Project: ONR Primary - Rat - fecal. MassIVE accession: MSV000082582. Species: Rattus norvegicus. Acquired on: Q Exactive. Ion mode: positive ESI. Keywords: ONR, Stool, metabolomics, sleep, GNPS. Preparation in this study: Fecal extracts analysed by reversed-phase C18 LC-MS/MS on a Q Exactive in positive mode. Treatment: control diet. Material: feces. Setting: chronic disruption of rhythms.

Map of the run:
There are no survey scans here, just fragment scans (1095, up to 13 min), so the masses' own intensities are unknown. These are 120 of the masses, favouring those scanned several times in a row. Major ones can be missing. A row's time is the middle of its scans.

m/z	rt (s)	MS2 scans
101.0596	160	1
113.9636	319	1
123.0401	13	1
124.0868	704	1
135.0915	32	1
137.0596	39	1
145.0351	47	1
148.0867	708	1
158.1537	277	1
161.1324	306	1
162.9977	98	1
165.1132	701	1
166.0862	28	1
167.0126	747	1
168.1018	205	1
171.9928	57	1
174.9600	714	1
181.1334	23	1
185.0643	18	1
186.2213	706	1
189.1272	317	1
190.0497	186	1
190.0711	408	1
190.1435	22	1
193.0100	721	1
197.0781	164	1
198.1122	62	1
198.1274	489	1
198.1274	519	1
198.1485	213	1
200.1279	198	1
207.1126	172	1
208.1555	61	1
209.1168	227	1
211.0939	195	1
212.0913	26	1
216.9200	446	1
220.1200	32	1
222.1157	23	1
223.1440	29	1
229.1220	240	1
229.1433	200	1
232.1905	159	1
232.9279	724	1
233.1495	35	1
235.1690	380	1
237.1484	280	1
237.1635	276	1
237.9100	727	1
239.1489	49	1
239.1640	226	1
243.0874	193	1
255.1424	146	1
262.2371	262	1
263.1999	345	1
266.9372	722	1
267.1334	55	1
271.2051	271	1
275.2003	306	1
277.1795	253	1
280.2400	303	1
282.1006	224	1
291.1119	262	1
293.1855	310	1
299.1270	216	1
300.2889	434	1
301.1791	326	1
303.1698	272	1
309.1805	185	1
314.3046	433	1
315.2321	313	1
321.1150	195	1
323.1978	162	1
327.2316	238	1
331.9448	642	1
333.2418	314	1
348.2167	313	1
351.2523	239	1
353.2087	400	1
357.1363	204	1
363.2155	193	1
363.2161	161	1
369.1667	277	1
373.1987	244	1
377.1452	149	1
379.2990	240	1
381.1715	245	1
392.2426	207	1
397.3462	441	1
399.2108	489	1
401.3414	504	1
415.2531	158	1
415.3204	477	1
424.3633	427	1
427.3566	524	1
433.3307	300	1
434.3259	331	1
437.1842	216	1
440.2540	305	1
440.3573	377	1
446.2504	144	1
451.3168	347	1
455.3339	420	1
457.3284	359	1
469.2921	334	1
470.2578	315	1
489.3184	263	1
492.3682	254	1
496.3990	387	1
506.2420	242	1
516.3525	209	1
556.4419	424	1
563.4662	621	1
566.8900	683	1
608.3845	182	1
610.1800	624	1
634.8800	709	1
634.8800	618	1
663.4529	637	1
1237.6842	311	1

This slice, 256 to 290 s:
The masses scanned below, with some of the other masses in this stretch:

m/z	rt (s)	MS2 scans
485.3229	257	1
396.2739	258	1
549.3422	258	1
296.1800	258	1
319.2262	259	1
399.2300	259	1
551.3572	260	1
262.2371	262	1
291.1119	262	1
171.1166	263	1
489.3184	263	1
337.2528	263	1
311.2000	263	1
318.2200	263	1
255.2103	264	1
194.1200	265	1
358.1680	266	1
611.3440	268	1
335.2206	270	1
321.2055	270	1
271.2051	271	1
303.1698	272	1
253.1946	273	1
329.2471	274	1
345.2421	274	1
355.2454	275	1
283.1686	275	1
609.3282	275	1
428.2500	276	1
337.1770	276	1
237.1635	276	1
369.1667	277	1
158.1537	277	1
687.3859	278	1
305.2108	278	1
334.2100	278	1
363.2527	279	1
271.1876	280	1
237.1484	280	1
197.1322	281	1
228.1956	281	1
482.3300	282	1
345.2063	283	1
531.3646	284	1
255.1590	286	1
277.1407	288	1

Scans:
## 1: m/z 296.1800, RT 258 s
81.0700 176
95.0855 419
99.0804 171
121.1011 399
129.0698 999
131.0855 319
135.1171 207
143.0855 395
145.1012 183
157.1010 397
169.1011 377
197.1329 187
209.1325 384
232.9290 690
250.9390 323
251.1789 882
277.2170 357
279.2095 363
By mass alone: 145.1012 C11H13+, 135.1171 C10H15+, 131.0855 C10H11+, 121.1011 C9H13+, 95.0855 C7H11+.

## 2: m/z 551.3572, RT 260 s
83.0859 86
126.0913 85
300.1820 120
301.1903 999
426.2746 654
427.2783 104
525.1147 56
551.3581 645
Tentative composition C32H47N4O4+. (p = 0.50)

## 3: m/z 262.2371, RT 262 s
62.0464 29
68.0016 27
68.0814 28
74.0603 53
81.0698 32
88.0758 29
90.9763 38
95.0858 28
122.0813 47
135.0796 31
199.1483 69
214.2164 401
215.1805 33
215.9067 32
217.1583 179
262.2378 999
Tentative composition C14H32NO3+. (p = 0.59)

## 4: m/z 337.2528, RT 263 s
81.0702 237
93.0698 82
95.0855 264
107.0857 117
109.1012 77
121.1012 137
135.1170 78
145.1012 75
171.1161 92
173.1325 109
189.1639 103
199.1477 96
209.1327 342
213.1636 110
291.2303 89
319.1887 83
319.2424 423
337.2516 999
Tentative composition C24H33O+. A better scan would help confirm this. (p = 0.90)

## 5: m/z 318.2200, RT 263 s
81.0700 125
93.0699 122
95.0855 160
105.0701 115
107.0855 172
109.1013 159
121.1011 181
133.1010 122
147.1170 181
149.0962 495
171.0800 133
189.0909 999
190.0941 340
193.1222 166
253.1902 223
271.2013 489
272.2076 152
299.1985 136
By mass alone: 147.1170 C11H15+, 121.1011 C9H13+, 109.1013 C8H13+, 107.0855 C8H11+, 95.0855 C7H11+.

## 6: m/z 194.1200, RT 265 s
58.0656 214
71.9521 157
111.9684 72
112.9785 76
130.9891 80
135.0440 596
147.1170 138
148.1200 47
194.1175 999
Likely formula C11H15NO2 ([M+H]+, ion C11H16NO2+). (p = 0.83)

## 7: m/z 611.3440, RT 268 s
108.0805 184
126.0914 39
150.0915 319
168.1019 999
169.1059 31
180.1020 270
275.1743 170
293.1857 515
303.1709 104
Tentative composition C33H47N4O7+. (p = 0.85)

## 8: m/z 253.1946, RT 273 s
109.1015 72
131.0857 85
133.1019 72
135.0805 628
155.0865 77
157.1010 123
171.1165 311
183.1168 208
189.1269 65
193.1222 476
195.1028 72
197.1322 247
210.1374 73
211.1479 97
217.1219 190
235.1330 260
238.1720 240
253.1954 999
The ion is C19H25+. A better scan would help confirm this.

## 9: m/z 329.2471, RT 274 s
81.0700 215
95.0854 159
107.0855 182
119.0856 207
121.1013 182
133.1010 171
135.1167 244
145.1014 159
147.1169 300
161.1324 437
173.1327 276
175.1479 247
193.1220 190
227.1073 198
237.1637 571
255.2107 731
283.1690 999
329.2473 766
The ion is C22H33O2+. A better scan would help confirm this. (p = 0.98)

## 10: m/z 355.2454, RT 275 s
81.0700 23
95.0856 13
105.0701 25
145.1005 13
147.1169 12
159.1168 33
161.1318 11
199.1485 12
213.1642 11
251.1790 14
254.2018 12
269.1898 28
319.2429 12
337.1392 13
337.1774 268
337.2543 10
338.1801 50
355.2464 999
By mass alone: 159.1168 C12H15+, 105.0701 C8H9+, 81.0700 C6H9+.

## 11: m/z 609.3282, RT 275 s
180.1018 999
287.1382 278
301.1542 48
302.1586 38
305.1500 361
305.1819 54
Tentative composition C33H45N4O7+. (p = 0.79)

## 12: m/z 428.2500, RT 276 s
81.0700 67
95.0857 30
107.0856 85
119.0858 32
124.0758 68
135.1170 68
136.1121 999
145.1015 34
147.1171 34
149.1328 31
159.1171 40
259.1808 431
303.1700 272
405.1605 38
By mass alone: 136.1121 C9H14N+, 135.1170 C10H15+, 124.0758 C7H10NO+, 107.0856 C8H11+, 81.0700 C6H9+.

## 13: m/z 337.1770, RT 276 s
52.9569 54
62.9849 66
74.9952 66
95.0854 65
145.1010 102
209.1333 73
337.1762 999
Tentative composition C20H26NaO3+. (p = 0.74)

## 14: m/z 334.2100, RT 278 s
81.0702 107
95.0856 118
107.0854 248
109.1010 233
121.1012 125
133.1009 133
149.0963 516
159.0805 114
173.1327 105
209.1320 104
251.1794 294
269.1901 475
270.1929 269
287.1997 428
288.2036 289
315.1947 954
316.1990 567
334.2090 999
Mass differences fit H2O to 316.1990. By mass alone: 149.0963 C10H13O+, 133.1009 C10H13+, 121.1012 C9H13+, 109.1010 C8H13+, 107.0854 C8H11+.

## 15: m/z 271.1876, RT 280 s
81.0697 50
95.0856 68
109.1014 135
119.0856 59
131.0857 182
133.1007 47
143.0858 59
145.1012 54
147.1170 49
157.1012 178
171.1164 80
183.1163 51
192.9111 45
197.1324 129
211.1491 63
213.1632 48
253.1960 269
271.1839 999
No confident match or formula.

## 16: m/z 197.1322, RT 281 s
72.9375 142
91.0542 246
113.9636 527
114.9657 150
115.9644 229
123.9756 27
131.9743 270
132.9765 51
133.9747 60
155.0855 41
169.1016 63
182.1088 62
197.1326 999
Tentative composition C15H17+. A better scan would help confirm this. Much of the strong signal is not assigned to this ion.

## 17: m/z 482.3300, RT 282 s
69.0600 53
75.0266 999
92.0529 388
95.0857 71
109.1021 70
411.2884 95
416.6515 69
Tentatively CSCCNC(=O)CCC(C)C1CCC2C3C(O)C(O)C4CC(O)CCC4(C)C3CCC12C or a related isomer (C27H47NO4S, [M+H]+). (p = 0.51).
Possible structures for C27H47NO4S [M+H]+ (probability):
  CSCCNC(=O)CCC(C)C1CCC2C3C(O)C(O)C4CC(O)CCC4(C)C3CCC12C: 0.41
  CSCCNC(=O)CCC(C)C1CCC2C3C(O)CC4CC(O)CCC4(C)C3CC(O)C12C: 0.23
  something else: 0.36

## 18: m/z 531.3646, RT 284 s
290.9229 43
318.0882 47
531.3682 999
Tentative composition C30H52NaO6+. A better scan would help confirm this.

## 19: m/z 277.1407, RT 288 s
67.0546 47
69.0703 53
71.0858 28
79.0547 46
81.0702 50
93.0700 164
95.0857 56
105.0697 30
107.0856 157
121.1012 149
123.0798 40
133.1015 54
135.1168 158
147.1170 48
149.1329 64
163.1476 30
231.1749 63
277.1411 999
Likely formula C14H22O4 ([M+Na]+, ion C14H22NaO4+). (p = 0.87)

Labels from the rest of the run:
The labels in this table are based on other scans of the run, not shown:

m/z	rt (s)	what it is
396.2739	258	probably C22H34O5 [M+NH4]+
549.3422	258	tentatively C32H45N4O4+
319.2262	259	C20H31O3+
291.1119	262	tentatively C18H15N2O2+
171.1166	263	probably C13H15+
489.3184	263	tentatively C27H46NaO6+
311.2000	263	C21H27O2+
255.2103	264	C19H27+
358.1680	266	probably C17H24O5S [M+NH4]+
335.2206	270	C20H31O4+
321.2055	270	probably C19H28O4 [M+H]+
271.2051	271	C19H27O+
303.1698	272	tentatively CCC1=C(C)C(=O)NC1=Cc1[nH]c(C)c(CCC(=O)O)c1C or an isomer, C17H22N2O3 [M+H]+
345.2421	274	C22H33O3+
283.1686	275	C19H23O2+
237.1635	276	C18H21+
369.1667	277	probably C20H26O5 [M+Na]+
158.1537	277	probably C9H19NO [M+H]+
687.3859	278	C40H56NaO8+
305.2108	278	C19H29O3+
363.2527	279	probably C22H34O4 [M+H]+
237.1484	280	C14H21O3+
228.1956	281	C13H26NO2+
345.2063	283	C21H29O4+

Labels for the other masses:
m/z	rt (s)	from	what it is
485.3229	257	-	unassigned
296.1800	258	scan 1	unassigned
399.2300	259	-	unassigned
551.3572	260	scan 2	tentatively C32H47N4O4+
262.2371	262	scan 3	tentatively C14H32NO3+
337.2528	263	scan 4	tentatively C24H33O+
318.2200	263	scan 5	unassigned
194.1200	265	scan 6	probably C11H15NO2 [M+H]+
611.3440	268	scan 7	tentatively C33H47N4O7+
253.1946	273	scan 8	probably C19H25+
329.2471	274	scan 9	probably C22H33O2+
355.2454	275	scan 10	unassigned
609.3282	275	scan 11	tentatively C33H45N4O7+
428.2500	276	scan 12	unassigned
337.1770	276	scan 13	tentatively C20H26NaO3+
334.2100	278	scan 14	unassigned
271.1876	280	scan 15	unassigned
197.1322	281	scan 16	tentatively C15H17+ (the spectrum may be mixed)
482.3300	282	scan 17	tentatively CSCCNC(=O)CCC(C)C1CCC2C3C(O)C(O)C4CC(O)CCC4(C)C3CCC12C or an isomer, C27H47NO4S [M+H]+
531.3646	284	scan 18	tentatively C30H52NaO6+
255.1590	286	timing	probably [M+H]+ of the molecule that gives 277.1407 (C14H22O4)
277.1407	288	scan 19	probably C14H22O4 [M+Na]+

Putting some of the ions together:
- At 288 s, 2 masses probably come from one molecule, C14H22O4: 277.1407 [M+Na]+ and 255.1590 [M+H]+.